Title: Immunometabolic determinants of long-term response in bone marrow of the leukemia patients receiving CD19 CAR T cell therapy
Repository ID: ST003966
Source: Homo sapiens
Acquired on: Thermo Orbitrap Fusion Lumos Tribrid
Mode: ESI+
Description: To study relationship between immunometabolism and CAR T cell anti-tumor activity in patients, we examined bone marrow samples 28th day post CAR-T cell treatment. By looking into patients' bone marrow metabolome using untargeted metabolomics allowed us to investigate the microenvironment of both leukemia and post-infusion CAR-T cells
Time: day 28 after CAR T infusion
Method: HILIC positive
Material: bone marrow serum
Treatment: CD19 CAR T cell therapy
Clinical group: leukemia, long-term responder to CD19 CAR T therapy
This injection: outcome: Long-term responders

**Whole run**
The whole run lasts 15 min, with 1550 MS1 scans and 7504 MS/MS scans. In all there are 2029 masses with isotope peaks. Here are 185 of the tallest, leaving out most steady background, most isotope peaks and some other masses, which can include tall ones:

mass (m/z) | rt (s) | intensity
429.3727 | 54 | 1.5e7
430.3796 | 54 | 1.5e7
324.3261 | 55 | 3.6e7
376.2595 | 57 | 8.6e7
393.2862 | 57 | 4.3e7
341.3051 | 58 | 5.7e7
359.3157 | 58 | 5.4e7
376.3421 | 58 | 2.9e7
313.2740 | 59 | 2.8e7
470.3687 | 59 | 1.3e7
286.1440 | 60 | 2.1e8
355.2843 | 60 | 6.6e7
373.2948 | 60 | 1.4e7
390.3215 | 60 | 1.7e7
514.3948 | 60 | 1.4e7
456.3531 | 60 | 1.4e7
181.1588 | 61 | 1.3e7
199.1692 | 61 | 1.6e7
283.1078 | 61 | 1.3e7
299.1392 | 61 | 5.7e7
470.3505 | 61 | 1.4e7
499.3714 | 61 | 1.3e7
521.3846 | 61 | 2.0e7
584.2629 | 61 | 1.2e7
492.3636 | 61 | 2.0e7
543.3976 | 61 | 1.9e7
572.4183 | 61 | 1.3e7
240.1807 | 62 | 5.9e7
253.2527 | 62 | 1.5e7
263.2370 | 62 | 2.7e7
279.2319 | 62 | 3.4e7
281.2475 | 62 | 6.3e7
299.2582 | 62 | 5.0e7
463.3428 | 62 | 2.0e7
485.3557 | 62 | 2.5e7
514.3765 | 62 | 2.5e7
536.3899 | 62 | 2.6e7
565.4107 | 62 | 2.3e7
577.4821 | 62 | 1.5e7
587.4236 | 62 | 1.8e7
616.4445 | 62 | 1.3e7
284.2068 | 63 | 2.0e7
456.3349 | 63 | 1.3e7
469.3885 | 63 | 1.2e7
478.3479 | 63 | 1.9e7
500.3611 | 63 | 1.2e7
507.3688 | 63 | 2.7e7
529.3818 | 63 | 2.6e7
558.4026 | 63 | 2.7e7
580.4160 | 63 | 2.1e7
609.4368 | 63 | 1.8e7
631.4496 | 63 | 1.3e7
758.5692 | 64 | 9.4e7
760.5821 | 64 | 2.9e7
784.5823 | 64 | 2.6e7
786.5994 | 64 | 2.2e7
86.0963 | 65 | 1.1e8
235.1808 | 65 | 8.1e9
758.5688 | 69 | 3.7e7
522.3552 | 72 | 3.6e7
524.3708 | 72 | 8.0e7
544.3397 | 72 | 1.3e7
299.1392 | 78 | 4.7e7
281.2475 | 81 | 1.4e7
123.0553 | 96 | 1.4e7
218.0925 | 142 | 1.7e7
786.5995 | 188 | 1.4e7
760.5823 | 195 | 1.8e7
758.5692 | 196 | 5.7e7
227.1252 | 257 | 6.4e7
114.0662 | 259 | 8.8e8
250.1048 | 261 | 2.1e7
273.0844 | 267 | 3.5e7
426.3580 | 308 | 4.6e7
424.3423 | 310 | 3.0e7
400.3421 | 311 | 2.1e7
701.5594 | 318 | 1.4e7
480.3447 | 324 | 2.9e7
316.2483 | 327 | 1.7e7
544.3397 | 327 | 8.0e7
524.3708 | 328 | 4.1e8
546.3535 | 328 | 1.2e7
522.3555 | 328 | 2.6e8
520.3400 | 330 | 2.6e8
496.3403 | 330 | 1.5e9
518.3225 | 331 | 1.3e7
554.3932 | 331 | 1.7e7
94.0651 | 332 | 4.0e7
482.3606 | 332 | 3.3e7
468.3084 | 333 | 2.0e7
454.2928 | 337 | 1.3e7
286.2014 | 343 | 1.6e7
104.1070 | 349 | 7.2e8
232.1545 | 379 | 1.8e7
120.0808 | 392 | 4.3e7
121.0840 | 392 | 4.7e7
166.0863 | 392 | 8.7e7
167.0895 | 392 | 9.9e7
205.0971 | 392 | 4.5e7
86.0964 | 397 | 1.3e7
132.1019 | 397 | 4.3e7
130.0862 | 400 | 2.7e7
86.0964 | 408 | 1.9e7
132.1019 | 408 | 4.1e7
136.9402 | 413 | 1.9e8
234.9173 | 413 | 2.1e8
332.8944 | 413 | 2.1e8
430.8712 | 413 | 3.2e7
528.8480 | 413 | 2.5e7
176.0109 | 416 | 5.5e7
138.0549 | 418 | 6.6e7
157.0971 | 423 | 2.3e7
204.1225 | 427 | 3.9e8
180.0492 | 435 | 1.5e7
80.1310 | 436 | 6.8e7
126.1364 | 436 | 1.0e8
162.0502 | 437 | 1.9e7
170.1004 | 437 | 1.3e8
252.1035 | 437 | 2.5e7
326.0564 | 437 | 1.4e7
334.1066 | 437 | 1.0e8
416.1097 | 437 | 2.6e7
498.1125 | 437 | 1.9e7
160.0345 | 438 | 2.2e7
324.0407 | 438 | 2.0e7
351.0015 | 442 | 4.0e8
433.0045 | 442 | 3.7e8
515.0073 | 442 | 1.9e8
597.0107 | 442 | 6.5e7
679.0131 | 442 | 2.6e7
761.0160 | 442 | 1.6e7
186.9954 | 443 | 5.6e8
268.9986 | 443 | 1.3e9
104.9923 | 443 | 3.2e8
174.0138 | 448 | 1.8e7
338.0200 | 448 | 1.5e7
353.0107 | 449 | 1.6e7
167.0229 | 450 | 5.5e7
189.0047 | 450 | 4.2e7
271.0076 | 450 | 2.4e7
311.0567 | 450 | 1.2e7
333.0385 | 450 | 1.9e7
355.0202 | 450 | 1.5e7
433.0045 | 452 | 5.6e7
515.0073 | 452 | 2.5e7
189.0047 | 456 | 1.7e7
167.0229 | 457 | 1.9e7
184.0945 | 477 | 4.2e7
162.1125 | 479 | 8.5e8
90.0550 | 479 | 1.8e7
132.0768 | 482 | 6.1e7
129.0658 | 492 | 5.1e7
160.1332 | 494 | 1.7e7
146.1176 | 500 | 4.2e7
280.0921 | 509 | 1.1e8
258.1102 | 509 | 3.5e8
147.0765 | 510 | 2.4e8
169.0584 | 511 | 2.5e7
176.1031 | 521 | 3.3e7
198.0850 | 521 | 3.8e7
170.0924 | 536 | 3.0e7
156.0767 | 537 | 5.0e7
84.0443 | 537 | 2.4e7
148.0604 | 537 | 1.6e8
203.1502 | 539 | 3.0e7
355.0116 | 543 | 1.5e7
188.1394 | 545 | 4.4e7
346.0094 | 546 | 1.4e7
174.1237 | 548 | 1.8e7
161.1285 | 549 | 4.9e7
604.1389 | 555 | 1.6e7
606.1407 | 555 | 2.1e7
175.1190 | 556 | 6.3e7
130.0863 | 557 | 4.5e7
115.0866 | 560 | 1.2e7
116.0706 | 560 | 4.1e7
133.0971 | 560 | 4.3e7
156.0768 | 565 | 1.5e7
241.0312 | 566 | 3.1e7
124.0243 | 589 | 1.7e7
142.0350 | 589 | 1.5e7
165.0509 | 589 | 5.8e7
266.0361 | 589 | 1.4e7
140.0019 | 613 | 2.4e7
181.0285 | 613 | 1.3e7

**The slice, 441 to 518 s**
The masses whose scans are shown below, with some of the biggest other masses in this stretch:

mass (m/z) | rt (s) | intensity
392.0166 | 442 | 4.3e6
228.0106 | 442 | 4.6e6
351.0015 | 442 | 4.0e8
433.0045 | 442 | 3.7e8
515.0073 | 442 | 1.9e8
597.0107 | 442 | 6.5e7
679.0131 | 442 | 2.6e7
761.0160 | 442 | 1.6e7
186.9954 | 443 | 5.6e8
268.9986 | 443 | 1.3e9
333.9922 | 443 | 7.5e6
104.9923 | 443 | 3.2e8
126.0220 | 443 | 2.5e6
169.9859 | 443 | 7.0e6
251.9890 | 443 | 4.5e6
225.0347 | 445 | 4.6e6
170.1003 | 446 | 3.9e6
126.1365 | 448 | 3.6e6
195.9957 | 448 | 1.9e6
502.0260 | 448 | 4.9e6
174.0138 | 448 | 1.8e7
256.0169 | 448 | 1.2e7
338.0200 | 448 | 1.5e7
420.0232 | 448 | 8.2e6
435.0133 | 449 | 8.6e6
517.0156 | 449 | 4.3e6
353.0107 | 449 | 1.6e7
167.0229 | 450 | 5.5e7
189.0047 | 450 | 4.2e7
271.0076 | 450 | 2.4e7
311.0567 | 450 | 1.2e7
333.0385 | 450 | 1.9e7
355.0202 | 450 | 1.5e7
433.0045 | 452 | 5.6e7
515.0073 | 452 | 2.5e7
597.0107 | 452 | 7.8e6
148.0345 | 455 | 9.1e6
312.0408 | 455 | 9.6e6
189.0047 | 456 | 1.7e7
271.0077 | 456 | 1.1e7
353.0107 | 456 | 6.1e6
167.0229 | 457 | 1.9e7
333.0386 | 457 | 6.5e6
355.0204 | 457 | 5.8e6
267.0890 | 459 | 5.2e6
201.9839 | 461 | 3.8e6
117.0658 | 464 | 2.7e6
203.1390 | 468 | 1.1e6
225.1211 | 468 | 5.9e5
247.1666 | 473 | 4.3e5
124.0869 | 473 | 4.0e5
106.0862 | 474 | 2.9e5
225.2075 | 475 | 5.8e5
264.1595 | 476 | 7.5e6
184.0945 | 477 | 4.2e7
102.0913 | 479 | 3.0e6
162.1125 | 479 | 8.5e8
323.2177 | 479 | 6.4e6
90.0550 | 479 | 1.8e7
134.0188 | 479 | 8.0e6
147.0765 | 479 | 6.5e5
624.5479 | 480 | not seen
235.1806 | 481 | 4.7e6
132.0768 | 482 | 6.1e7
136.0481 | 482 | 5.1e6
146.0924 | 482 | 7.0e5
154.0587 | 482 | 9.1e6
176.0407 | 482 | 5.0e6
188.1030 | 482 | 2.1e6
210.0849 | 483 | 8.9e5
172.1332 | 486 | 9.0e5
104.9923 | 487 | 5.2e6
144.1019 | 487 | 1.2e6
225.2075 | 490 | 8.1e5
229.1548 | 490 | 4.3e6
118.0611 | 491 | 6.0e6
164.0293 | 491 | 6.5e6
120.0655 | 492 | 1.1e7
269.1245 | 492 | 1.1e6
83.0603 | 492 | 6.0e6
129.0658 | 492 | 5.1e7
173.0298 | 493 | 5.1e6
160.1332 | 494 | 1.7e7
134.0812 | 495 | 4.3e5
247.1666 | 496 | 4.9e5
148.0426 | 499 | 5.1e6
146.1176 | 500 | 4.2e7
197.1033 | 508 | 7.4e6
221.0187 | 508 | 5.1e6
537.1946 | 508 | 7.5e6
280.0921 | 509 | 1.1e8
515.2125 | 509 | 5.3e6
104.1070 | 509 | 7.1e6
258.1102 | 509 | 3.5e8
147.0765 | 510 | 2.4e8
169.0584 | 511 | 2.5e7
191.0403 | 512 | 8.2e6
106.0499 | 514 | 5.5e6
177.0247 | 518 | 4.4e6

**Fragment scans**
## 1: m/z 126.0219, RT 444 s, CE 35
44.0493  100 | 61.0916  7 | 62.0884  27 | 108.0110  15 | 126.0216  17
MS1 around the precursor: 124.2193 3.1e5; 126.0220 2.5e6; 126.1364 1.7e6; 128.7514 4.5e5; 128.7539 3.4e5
C2H7NO3S, seen as [M+H]+; assigned to Taurine, NCCS(=O)(=O)O. Estimated probability 0.97. Likely class: Organic sulfonic acids and derivatives.
Assigned peaks: 44.0493 C2H6N+ loss of H2O3S | 108.0110 C2H6NO2S+ loss of H2O | 126.0216 precursor
Structure candidates for C2H7NO3S [M+H]+, most likely first: 0.97 Taurine, NCCS(=O)(=O)O | 0.03 other

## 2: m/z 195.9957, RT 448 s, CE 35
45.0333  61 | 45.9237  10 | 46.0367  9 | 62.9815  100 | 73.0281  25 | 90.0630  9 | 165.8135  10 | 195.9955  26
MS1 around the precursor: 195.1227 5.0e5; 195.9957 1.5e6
Unknown.

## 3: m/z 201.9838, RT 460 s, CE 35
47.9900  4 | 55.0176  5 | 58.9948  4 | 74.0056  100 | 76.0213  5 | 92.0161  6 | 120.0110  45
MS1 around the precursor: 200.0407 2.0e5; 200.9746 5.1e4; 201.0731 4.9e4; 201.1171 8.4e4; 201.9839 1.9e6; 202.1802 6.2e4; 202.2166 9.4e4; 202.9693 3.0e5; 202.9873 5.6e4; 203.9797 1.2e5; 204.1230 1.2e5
Tentative: Cysteine-S-sulfate (C3H7NO5S2, [M+H]+), NC(CSS(=O)(=O)O)C(=O)O, or a close isomer. (Organic acids and derivatives / Carboxylic acids and derivatives).
Assigned peaks: 55.0176 C3H3O+ | 74.0056 C2H4NS+ | 92.0161 C2H6NOS+ | 120.0110 C3H6NO2S+ loss of H2O3S

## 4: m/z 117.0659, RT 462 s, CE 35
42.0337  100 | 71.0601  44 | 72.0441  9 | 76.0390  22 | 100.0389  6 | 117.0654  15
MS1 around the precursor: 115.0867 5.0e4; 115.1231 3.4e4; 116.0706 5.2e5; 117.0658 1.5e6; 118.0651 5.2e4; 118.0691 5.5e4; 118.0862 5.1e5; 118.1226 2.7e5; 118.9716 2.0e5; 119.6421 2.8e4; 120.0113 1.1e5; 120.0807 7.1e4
Likely formula C4H8N2O2 ([M+H]+, ion C4H9N2O2+). Estimated probability 0.99. Likely class: Carboxylic acids and derivatives.
Assigned peaks: 42.0337 C2H4N+ loss of C2H5NO2 | 71.0601 C3H7N2+ loss of CH2O2 | 72.0441 C3H6NO+ loss of CH3NO | 76.0390 C2H6NO2+ loss of C2H3N | 100.0389 C4H6NO2+ loss of NH3 | 117.0654 precursor
Structure candidates for C4H8N2O2 [M+H]+, most likely first: 0.47 2-(1-aminoethylideneamino)acetic acid, CC(N)=NCC(=O)O | 0.53 other

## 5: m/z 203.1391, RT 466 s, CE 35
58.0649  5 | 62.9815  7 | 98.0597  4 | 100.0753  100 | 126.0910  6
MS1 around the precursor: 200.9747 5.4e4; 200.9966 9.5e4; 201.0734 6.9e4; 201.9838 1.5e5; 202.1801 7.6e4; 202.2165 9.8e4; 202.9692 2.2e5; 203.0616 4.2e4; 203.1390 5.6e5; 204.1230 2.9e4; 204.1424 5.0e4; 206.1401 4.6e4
Likely formula C9H18N2O3 ([M+H]+, ion C9H19N2O3+). Estimated probability 0.97. Likely class: Carboxylic acids and derivatives.
Assigned peaks: 58.0649 C3H8N+ | 98.0597 C5H8NO+ | 100.0753 C5H10NO+ | 126.0910 C7H12NO+ loss of C2H7NO2
Structure candidates for C9H18N2O3 [M+H]+, most likely first: 0.55 N-Acetylisoputreanine, CC(=O)NCCCNCCCC(=O)O | 0.45 other

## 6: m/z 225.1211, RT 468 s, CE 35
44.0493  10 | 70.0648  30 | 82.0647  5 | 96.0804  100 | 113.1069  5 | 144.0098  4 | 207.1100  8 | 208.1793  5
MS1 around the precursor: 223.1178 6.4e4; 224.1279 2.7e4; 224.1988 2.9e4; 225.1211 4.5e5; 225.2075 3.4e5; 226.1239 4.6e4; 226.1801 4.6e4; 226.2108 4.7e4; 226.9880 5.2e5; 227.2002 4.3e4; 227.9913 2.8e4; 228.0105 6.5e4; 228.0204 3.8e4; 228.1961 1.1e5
Appears at about the same time as scan 5, and together they fit one molecule, C9H18N2O3, as [M+H]+ there and [M+Na]+ here. [M+Na]+ of C9H18N2O3; best candidate, uncertain: N-Acetylisoputreanine, CC(=O)NCCCNCCCC(=O)O. Estimated probability 0.62. Likely class: Carboxylic acids and derivatives. This ion alone may not settle the call.
Assigned peaks: 44.0493 C2H6N+ | 70.0648 C4H8N+ | 82.0647 C5H8N+ | 96.0804 C6H10N+ | 113.1069 C6H13N2+ | 207.1100 C9H16N2NaO2+ loss of H2O

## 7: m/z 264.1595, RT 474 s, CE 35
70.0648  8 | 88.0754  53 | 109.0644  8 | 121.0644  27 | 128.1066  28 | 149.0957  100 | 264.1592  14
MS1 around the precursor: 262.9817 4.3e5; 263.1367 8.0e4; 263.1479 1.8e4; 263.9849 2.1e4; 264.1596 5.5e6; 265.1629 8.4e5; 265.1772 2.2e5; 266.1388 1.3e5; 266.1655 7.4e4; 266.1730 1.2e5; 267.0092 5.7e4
The ion is C15H22NO3+. Estimated probability 1.00. Likely class: Organooxygen compounds.
Assigned peaks: 70.0648 C4H8N+ | 88.0754 C4H10NO+ | 109.0644 C7H9O+ | 121.0644 C8H9O+ | 128.1066 C7H14NO+ | 149.0957 C10H13O+ | 264.1592 precursor

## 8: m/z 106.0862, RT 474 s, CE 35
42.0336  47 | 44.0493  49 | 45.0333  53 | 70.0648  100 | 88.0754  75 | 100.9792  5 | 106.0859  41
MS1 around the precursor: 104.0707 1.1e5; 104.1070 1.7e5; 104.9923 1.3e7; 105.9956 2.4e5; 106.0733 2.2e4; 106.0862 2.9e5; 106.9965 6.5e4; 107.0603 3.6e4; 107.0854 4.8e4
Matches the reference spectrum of Diethanolamine. Formula C4H11NO2, ion [M+H]+, structure OCCNCCO. Isomers are not excluded. Compound class: Organonitrogen compounds.
Assigned peaks: 42.0336 C2H4N+ | 44.0493 C2H6N+ loss of C2H6O2 | 45.0333 C2H5O+ loss of C2H7NO | 70.0648 C4H8N+ loss of 2 H2O | 88.0754 C4H10NO+ loss of H2O | 106.0859 precursor

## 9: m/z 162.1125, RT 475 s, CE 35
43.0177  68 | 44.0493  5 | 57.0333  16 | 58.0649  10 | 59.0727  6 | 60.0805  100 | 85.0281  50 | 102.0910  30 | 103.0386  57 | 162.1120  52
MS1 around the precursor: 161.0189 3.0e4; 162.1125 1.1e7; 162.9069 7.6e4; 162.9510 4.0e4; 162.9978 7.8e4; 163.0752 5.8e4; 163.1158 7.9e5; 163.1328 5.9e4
The ion is C7H16NO3+. Estimated probability 1.00. Likely class: Organonitrogen compounds.
Assigned peaks: 43.0177 C2H3O+ | 44.0493 C2H6N+ | 57.0333 C3H5O+ | 58.0649 C3H8N+ | 60.0805 C3H10N+ | 85.0281 C4H5O2+ | 102.0910 C5H12NO+ loss of C2H4O2 | 103.0386 C4H7O3+ loss of C3H9N | 162.1120 precursor

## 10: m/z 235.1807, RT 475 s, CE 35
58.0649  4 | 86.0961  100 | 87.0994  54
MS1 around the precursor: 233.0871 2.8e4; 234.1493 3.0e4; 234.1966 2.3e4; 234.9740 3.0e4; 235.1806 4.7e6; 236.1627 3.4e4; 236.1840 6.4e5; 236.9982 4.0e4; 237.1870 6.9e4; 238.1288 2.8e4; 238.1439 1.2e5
Likely formula C14H22N2O ([M+H]+, ion C14H23N2O+). Estimated probability 0.99. Likely class: Benzene and substituted derivatives.
Assigned peaks: 58.0649 C3H8N+ | 86.0961 C5H12N+

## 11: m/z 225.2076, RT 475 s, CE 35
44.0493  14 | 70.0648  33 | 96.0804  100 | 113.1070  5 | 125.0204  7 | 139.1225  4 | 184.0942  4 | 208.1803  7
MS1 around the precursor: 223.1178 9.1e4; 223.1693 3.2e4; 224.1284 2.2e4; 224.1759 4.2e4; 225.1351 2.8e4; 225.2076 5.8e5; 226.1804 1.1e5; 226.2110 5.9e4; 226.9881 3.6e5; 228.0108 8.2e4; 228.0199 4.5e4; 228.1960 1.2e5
Likely formula C12H24N4 ([M+H]+, ion C12H25N4+). Estimated probability 0.90.
Assigned peaks: 44.0493 C2H6N+ | 70.0648 C4H8N+ | 96.0804 C6H10N+ | 113.1070 C6H13N2+ | 139.1225 C8H15N2+ loss of C4H10N2 | 208.1803 C12H22N3+ loss of NH3
Structure candidates for C12H24N4 [M+H]+, most likely first: 0.16 CC1CC2NC(C)NC3NC(C)CC(N1)C23 | 0.08 5,12-dimethyl-1,4,8,11-tetrazacyclotetradeca-4,11-diene, CC1=NCCNCCC(C)=NCCNCC1 | 0.07 CC1CC2NC(C)CC3NC(C)CC(N1)N32 | 0.69 other

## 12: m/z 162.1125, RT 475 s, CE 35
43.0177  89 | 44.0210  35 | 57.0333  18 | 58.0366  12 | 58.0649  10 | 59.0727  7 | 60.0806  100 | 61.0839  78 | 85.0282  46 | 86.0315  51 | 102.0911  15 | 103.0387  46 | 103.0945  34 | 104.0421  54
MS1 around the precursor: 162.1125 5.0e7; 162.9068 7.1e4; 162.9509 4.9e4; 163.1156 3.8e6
The ion is C7H16NO3+. Estimated probability 1.00. Likely class: Organonitrogen compounds.
Assigned peaks: 43.0177 C2H3O+ | 57.0333 C3H5O+ | 58.0649 C3H8N+ | 60.0806 C3H10N+ | 85.0282 C4H5O2+ | 102.0911 C5H12NO+ loss of C2H4O2 | 103.0387 C4H7O3+ loss of C3H9N

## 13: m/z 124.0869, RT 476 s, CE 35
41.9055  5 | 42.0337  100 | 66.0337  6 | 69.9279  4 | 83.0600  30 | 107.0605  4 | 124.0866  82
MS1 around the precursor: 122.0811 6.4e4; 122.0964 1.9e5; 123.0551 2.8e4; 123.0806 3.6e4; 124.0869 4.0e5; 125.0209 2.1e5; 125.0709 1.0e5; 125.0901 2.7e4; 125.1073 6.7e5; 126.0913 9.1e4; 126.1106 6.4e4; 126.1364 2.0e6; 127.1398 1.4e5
The ion is C6H10N3+. Possibly formed in the source. Estimated probability 0.98.
Assigned peaks: 42.0337 C2H4N+ loss of C4H6N2 | 66.0337 C4H4N+ loss of C2H6N2 | 83.0600 C4H7N2+ loss of C2H3N | 107.0605 C6H7N2+ loss of NH3 | 124.0866 precursor

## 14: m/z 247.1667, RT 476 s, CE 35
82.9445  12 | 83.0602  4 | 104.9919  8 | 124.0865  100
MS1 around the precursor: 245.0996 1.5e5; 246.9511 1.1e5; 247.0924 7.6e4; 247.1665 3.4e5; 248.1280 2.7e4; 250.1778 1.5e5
The ion is C12H19N6+. Estimated probability 0.92.
Assigned peaks: 83.0602 C4H7N2+ | 124.0865 C6H10N3+

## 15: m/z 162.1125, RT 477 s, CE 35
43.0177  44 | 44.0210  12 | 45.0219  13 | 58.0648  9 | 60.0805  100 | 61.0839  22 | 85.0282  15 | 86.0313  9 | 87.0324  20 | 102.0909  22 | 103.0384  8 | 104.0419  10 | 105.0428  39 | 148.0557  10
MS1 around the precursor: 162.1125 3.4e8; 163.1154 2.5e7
The ion is C7H16NO3+. Estimated probability 1.00. Likely class: Organonitrogen compounds.
Assigned peaks: 43.0177 C2H3O+ | 58.0648 C3H8N+ | 60.0805 C3H10N+ | 85.0282 C4H5O2+ | 102.0909 C5H12NO+ loss of C2H4O2 | 103.0384 C4H7O3+ loss of C3H9N

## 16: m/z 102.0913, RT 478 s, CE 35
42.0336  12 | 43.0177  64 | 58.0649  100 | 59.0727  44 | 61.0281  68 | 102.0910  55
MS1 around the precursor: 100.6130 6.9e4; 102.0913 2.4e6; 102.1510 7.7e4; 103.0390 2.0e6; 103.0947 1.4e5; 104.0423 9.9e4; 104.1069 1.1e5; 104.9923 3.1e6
Appears at about the same time as scan 9, which has this ion among its fragments, so it may be a piece formed before the scan. From this scan alone: The ion is C5H12NO+. Possibly formed in the source. Estimated probability 1.00.
Assigned peaks: 42.0336 C2H4N+ loss of C3H8O | 43.0177 C2H3O+ loss of C3H9N | 58.0649 C3H8N+ loss of C2H4O | 102.0910 precursor

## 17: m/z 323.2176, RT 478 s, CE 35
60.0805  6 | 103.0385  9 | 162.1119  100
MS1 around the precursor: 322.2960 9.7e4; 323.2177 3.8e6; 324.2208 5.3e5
The ion is C14H31N2O6+. Estimated probability 1.00.
Assigned peaks: 60.0805 C3H10N+ | 103.0385 C4H7O3+ | 162.1119 C7H16NO3+

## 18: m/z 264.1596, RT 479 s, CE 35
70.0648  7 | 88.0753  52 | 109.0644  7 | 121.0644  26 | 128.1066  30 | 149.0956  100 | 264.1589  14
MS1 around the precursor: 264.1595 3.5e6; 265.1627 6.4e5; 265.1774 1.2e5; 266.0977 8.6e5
The ion is C15H22NO3+. Estimated probability 1.00. Likely class: Organooxygen compounds.
Assigned peaks: 70.0648 C4H8N+ | 88.0753 C4H10NO+ | 109.0644 C7H9O+ | 121.0644 C8H9O+ | 128.1066 C7H14NO+ | 149.0956 C10H13O+ | 264.1589 precursor

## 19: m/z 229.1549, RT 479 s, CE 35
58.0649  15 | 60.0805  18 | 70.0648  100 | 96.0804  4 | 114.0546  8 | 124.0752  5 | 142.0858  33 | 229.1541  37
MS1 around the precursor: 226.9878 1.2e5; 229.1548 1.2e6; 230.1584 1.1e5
The ion is C11H21N2O3+. Estimated probability 0.99. Likely class: Carboxylic acids and derivatives.
Assigned peaks: 58.0649 C3H8N+ | 60.0805 C3H10N+ | 70.0648 C4H8N+ | 96.0804 C6H10N+ | 114.0546 C5H8NO2+ | 124.0752 C7H10NO+ | 142.0858 C7H12NO2+ loss of C4H9NO | 229.1541 precursor

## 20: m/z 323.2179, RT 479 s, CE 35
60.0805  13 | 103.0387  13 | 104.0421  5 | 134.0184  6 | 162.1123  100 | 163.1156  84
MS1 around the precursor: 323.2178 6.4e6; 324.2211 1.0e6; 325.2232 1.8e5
The ion is C14H31N2O6+. Estimated probability 1.00.
Assigned peaks: 60.0805 C3H10N+ | 103.0387 C4H7O3+ | 162.1123 C7H16NO3+

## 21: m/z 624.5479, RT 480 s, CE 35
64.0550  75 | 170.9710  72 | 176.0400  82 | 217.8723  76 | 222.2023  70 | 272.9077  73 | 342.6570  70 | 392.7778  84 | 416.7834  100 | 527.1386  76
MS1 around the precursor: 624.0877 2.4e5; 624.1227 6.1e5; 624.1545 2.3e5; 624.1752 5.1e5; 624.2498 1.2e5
Likely inorganic or metal-containing ion. Estimated probability 0.65.

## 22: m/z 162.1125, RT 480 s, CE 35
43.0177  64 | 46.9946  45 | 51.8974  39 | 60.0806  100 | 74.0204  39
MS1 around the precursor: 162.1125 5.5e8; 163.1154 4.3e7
The ion is C7H16NO3+. Estimated probability 1.00.
Assigned peaks: 43.0177 C2H3O+ | 60.0806 C3H10N+

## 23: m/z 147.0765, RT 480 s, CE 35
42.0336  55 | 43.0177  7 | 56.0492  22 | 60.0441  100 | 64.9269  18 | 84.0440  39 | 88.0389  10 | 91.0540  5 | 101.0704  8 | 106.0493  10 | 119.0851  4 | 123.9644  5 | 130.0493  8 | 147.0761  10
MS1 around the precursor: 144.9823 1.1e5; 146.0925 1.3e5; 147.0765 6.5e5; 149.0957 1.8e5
Likely formula C5H10N2O3 ([M+H]+, ion C5H11N2O3+). Estimated probability 0.96. Likely class: Carboxylic acids and derivatives.
Assigned peaks: 42.0336 C2H4N+ | 43.0177 C2H3O+ | 56.0492 C3H6N+ loss of C2H5NO3 | 60.0441 C2H6NO+ loss of C3H5NO2 | 84.0440 C4H6NO+ loss of CH5NO2 | 88.0389 C3H6NO2+ loss of C2H5NO | 101.0704 C4H9N2O+ loss of CH2O2 | 106.0493 C3H8NO3+ loss of C2H3N | 130.0493 C5H8NO3+ loss of NH3 | 147.0761 precursor
Structure candidates for C5H10N2O3 [M+H]+, most likely first: 0.31 2-(1-aminoethylideneamino)-3-hydroxypropanoic acid, CC(N)=NC(CO)C(=O)O | 0.05 ethanimidoyl 2-amino-2-hydroxypropanoate, CC(=N)OC(=O)C(C)(N)O | 0.04 CC(=N)OCC(N)C(=O)O (in silico) | 0.60 other

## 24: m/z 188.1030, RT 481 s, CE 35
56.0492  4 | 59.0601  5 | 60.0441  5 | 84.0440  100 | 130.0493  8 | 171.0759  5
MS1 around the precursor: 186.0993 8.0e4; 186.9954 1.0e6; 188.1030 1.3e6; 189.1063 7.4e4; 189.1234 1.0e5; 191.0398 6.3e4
Likely formula C7H13N3O3 ([M+H]+, ion C7H14N3O3+). Estimated probability 0.97. Likely class: Carboxylic acids and derivatives.
Assigned peaks: 56.0492 C3H6N+ | 59.0601 C2H7N2+ | 60.0441 C2H6NO+ | 84.0440 C4H6NO+ | 130.0493 C5H8NO3+ loss of C2H6N2 | 171.0759 C7H11N2O3+ loss of NH3
Structure candidates for C7H13N3O3 [M+H]+, most likely first: 0.16 CC(=N)NC(=O)CCC(N)C(=O)O (in silico) | 0.06 5-amino-2-(1-aminoethylideneamino)-5-oxopentanoic acid, CC(N)=NC(CCC(N)=O)C(=O)O | 0.05 N-acetyl-2-aminopentanediamide, CC(=O)NC(=O)C(N)CCC(N)=O | 0.04 CC(=O)NC(CCC(=N)N)C(=O)O (in silico) | 0.69 other

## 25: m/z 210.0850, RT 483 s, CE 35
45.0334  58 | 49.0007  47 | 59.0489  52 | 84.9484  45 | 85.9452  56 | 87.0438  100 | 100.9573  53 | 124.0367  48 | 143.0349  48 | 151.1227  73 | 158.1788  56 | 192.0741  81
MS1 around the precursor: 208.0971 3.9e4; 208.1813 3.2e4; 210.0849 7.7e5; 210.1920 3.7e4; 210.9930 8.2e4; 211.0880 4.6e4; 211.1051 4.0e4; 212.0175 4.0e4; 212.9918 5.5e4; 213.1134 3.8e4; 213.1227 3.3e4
Comes out with scan 24, and together they fit one molecule, C7H13N3O3, as [M+H]+ there and [M+Na]+ here. The ion is then C7H13N3NaO3+.

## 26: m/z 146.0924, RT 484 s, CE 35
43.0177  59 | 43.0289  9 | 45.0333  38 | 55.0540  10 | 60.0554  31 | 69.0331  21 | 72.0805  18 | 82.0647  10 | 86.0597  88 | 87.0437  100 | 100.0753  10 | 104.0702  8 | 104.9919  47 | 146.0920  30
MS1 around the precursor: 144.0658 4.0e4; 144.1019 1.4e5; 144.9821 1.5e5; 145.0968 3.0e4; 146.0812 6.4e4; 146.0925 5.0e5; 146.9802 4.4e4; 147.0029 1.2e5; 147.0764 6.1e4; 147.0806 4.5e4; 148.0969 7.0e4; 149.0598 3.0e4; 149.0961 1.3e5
Formula C5H11N3O2, ion [M+H]+. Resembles 4-guanidinobutanoic acid (N=C(N)NCCCC(=O)O) but not peak for peak; possibly an isomer. Compound class: Organic acids and derivatives / Carboxylic acids and derivatives.
Assigned peaks: 43.0177 C2H3O+ | 45.0333 C2H5O+ | 69.0331 C4H5O+ loss of CH7N3O | 72.0805 C4H10N+ loss of CH2N2O2 | 86.0597 C4H8NO+ loss of CH4N2O | 87.0437 C4H7O2+ loss of CH5N3 | 104.0702 C4H10NO2+ loss of CH2N2 | 146.0920 precursor

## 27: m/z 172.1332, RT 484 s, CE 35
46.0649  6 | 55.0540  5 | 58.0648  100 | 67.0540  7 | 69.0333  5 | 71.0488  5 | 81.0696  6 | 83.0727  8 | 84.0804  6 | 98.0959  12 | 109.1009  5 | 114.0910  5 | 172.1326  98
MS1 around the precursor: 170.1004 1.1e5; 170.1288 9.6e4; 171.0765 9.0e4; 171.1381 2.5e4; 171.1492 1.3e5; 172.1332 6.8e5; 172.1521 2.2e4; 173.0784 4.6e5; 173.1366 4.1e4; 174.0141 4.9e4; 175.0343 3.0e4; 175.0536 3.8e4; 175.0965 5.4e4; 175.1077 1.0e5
The ion is C9H18NO2+. Estimated probability 0.99.
Assigned peaks: 46.0649 C2H8N+ | 55.0540 C4H7+ | 58.0648 C3H8N+ | 67.0540 C5H7+ | 69.0333 C4H5O+ | 71.0488 C4H7O+ | 81.0696 C6H9+ loss of C3H9NO2 | 84.0804 C5H10N+ loss of C4H8O2 | 98.0959 C6H12N+ loss of C3H6O2 | 109.1009 C8H13+ loss of CH5NO2 | 114.0910 C6H12NO+ loss of C3H6O | 172.1326 precursor

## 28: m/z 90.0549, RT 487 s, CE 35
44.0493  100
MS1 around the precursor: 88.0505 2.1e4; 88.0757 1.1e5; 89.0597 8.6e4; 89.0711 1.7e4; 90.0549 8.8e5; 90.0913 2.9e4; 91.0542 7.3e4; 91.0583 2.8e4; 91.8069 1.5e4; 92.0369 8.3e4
The ion is C3H8NO2+. Estimated probability 1.00. Likely class: Carboxylic acids and derivatives. Possibly formed in the source.
Assigned peaks: 44.0493 C2H6N+ loss of CH2O2

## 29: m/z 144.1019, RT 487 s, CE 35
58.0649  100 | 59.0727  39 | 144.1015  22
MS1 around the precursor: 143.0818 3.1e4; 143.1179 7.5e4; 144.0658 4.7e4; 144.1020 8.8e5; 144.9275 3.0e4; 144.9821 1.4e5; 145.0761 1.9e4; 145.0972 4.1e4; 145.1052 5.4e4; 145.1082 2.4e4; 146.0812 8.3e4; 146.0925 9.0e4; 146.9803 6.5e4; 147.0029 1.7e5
The ion is C7H14NO2+. Estimated probability 1.00.
Assigned peaks: 58.0649 C3H8N+ loss of C4H6O2 | 144.1015 precursor
Structure candidates for C7H14NO2 [M]+, most likely first: 0.15 trimethyl-(2-oxooxolan-3-yl)azanium, C[N+](C)(C)C1CCOC1=O | 0.07 4-(trimethylammonio)but-2-enoate, C[N+](C)(C)CC=CC(=O)O | 0.78 other

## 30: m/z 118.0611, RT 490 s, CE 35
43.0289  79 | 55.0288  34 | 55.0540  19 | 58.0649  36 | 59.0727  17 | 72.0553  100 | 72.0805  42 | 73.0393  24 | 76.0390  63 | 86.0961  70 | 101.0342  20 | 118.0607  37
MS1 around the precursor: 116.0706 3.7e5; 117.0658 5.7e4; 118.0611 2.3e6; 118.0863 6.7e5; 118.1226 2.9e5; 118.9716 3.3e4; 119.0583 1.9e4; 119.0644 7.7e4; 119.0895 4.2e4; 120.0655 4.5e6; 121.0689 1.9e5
Likely formula C3H7N3O2 ([M+H]+, ion C3H8N3O2+). Estimated probability 0.94. Likely class: Carboxylic acids and derivatives.
Assigned peaks: 55.0288 C2H3N2+ loss of CH5NO2 | 73.0393 C2H5N2O+ loss of CH3NO | 76.0390 C2H6NO2+ loss of CH2N2 | 101.0342 C3H5N2O2+ loss of NH3 | 118.0607 precursor

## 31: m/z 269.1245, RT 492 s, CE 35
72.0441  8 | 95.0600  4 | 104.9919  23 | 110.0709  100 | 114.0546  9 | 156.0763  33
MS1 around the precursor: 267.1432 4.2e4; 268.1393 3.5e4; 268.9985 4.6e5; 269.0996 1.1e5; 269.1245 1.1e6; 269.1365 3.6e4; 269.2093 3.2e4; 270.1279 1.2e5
Putatively N-Acetyl-L-carnosine (C11H16N4O4, [M+H]+): CC(=O)NCCC(=O)NC(Cc1cnc[nH]1)C(=O)O. Belongs to Organic acids and derivatives / Peptidomimetics.
Assigned peaks: 72.0441 C3H6NO+ | 95.0600 C5H7N2+ | 110.0709 C5H8N3+ histidine immonium | 114.0546 C5H8NO2+ (*C(=O)CCNC(C)=O) | 156.0763 C6H10N3O2+ (*NC(Cc1cnc[nH]1)C(=O)O)

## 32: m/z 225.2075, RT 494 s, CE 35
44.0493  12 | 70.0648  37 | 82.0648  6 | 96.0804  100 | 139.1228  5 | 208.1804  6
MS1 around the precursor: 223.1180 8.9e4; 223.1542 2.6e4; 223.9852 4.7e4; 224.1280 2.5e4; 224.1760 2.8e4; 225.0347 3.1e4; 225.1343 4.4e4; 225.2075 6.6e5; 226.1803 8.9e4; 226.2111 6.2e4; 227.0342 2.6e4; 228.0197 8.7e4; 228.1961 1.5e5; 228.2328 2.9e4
Likely formula C12H24N4 ([M+H]+, ion C12H25N4+). Estimated probability 0.91.
Assigned peaks: 44.0493 C2H6N+ | 70.0648 C4H8N+ | 82.0648 C5H8N+ | 96.0804 C6H10N+ | 139.1228 C8H15N2+ loss of C4H10N2 | 208.1804 C12H22N3+ loss of NH3
Structure candidates for C12H24N4 [M+H]+, most likely first: 0.16 CC1CC2NC(C)NC3NC(C)CC(N1)C23 | 0.08 5,12-dimethyl-1,4,8,11-tetrazacyclotetradeca-4,11-diene, CC1=NCCNCCC(C)=NCCNCC1 | 0.07 CC1CC2NC(C)CC3NC(C)CC(N1)N32 | 0.69 other

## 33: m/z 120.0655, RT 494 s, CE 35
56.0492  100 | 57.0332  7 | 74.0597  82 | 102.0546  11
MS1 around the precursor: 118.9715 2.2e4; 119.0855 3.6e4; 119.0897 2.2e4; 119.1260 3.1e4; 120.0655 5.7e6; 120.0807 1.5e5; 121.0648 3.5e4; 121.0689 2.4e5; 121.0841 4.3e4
Likely formula C4H9NO3 ([M+H]+, ion C4H10NO3+). Estimated probability 1.00. Likely class: Carboxylic acids and derivatives.
Assigned peaks: 56.0492 C3H6N+ loss of CH2O2 + H2O | 57.0332 C3H5O+ loss of CH5NO2 | 74.0597 C3H8NO+ loss of CH2O2 | 102.0546 C4H8NO2+ loss of H2O
Structure candidates for C4H9NO3 [M+H]+, most likely first: 0.14 threonine, CC(O)C(N)C(=O)O | 0.86 other

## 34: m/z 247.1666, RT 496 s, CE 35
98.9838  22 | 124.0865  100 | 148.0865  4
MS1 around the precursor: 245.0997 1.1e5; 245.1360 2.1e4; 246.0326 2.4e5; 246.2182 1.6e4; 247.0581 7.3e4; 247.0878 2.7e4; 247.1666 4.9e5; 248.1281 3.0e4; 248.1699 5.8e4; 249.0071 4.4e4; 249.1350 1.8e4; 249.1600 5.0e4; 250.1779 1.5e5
The ion is C12H19N6+. Estimated probability 0.99.
Assigned peaks: 124.0865 C6H10N3+ | 148.0865 C8H10N3+ loss of C4H9N3

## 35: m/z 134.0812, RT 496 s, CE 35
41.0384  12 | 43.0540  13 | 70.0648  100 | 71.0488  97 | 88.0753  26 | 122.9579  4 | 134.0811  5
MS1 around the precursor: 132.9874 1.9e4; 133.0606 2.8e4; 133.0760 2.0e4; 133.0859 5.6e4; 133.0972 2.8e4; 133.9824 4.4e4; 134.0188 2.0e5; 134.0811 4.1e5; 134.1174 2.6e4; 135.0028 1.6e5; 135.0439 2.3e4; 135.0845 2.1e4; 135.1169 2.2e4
[M+H]+ of C5H11NO3, probably NC(CCCO)C(=O)O. Estimated probability 0.73. Likely class: Carboxylic acids and derivatives.
Assigned peaks: 41.0384 C3H5+ loss of C2H7NO3 | 43.0540 C3H7+ loss of C2H5NO3 | 70.0648 C4H8N+ loss of CH2O2 + H2O | 71.0488 C4H7O+ loss of CH5NO2 | 88.0753 C4H10NO+ loss of CH2O2 | 134.0811 precursor
Structure candidates for C5H11NO3 [M+H]+, most likely first: 0.73 NC(CCCO)C(=O)O | 0.27 other

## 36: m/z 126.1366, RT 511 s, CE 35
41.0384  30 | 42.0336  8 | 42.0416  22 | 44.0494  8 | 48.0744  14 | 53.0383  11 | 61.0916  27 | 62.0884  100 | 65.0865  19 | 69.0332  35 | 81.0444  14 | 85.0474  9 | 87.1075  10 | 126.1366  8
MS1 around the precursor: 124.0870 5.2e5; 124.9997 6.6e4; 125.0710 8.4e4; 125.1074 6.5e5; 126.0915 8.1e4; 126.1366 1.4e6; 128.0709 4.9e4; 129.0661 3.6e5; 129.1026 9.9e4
No confident match or formula.

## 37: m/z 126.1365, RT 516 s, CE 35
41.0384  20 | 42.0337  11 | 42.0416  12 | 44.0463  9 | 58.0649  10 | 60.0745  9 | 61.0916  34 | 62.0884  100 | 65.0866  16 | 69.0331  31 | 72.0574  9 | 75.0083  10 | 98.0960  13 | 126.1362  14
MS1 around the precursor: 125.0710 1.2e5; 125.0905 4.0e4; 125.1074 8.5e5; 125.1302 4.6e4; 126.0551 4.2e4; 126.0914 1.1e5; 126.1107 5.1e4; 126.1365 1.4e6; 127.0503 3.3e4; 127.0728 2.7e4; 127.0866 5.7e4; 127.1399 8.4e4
Not annotated.

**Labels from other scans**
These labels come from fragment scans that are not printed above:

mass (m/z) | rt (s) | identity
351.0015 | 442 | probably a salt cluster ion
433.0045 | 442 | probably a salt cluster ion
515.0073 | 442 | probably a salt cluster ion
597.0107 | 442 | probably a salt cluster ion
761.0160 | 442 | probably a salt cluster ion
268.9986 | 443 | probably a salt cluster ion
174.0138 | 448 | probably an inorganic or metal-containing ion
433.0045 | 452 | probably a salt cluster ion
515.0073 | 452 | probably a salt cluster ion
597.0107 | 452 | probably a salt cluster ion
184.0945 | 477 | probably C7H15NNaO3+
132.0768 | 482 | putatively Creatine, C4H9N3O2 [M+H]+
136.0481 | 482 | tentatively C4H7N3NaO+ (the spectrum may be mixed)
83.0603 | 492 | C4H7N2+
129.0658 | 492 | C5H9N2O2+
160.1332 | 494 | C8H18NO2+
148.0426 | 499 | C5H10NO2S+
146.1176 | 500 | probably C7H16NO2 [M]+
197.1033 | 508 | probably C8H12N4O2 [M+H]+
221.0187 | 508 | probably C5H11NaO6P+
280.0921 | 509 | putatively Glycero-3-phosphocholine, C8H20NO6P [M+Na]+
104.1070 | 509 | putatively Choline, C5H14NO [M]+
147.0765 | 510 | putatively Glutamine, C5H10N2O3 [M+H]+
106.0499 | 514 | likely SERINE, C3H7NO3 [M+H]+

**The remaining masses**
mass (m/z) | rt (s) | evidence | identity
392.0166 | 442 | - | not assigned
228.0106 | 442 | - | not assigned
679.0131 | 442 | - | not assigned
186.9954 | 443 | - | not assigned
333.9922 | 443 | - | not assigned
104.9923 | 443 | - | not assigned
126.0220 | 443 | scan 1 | Taurine, C2H7NO3S [M+H]+
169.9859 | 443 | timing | probably [M+2Na-H]+ of the molecule that gives 126.0220 (Taurine)
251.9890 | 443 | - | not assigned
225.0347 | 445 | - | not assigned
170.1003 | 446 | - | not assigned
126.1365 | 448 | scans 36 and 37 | not assigned
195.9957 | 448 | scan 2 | not assigned
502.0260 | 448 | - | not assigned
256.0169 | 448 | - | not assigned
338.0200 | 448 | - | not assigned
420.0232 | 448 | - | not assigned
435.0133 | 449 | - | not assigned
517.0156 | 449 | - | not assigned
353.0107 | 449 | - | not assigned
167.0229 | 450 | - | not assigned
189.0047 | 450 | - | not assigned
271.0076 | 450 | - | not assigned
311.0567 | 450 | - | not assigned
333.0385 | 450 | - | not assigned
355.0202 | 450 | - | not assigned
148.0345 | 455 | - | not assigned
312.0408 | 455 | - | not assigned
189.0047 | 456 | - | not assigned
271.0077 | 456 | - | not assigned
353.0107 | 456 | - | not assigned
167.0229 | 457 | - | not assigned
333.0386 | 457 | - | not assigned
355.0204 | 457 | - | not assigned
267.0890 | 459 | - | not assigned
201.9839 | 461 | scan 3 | tentatively Cysteine-S-sulfate or an isomer, C3H7NO5S2 [M+H]+
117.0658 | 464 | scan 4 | probably C4H8N2O2 [M+H]+
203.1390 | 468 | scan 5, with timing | probably [M+H]+ of the molecule that gives 225.1211 (tentatively N-Acetylisoputreanine)
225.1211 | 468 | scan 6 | tentatively N-Acetylisoputreanine, C9H18N2O3 [M+Na]+
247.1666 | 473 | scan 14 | C12H19N6+
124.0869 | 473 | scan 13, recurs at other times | C6H10N3+ (perhaps background, or a peak's tail)
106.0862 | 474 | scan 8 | putatively Diethanolamine, C4H11NO2 [M+H]+, usually a lab contaminant
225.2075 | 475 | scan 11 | probably C12H24N4 [M+H]+
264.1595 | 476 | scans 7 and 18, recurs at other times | C15H22NO3+ (perhaps background, or a peak's tail)
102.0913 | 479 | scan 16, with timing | C5H12NO+, probably an in-source fragment of the molecule that gives 162.1125 (C7H16NO3+)
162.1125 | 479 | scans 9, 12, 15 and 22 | C7H16NO3+
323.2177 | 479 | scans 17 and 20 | C14H31N2O6+
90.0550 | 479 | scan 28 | C3H8NO2+
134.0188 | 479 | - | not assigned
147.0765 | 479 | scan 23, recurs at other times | probably C5H10N2O3 [M+H]+ (perhaps background, or a peak's tail)
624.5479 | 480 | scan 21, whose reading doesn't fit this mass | not assigned
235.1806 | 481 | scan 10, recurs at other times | probably C14H22N2O [M+H]+ (perhaps background, or a peak's tail)
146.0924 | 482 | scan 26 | tentatively 4-guanidinobutanoic acid or an isomer, C5H11N3O2 [M+H]+
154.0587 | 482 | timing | probably [M+Na]+ of the molecule that gives 132.0768 (putatively Creatine)
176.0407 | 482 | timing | probably [M+2Na-H]+ of the molecule that gives 132.0768 (putatively Creatine)
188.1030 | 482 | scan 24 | probably C7H13N3O3 [M+H]+
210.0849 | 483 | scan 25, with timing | probably [M+Na]+ of the molecule that gives 188.1030 (C7H13N3O3)
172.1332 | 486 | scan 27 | C9H18NO2+
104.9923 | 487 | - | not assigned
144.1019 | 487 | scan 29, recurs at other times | C7H14NO2+ (perhaps background, or a peak's tail)
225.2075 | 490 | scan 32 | probably C12H24N4 [M+H]+
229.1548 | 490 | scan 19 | C11H21N2O3+
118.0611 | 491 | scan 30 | probably C3H7N3O2 [M+H]+
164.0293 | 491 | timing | probably [M+2Na-H]+ of the molecule that gives 120.0655 (C4H9NO3)
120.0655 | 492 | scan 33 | probably C4H9NO3 [M+H]+
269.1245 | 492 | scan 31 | putatively N-Acetyl-L-carnosine, C11H16N4O4 [M+H]+
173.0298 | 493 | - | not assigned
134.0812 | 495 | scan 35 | likely NC(CCCO)C(=O)O, C5H11NO3 [M+H]+
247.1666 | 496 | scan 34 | C12H19N6+
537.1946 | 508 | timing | probably [2M+Na]+ of the molecule that gives 280.0921 (putatively Glycero-3-phosphocholine)
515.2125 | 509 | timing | probably [2M+H]+ of the molecule that gives 280.0921 (putatively Glycero-3-phosphocholine)
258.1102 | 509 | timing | probably [M+H]+ of the molecule that gives 280.0921 (putatively Glycero-3-phosphocholine)
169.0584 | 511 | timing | probably [M+Na]+ of the molecule that gives 147.0765 (putatively Glutamine)
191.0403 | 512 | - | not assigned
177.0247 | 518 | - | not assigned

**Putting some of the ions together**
- At 443 s, 2 masses probably come from one molecule, Taurine (C2H7NO3S): 126.0220 [M+H]+ and 169.9859 [M+2Na-H]+.
- At 468 s, 2 masses probably come from one molecule, tentatively N-Acetylisoputreanine (C9H18N2O3): 225.1211 [M+Na]+ and 203.1390 [M+H]+.
- At 482 s, 3 masses probably come from one molecule, putatively Creatine (C4H9N3O2): 132.0768 [M+H]+, 154.0587 [M+Na]+ and 176.0407 [M+2Na-H]+.
- At 482 s, 2 masses probably come from one molecule, C7H13N3O3: 188.1030 [M+H]+ and 210.0849 [M+Na]+.
- At 492 s, 2 masses probably come from one molecule, C4H9NO3: 120.0655 [M+H]+ and 164.0293 [M+2Na-H]+.
- At 509 s, 4 masses probably come from one molecule, putatively Glycero-3-phosphocholine (C8H20NO6P): 280.0921 [M+Na]+, 258.1102 [M+H]+, 515.2125 [2M+H]+ and 537.1946 [2M+Na]+.
- At 510 s, 2 masses probably come from one molecule, putatively Glutamine (C5H10N2O3): 147.0765 [M+H]+ and 169.0584 [M+Na]+.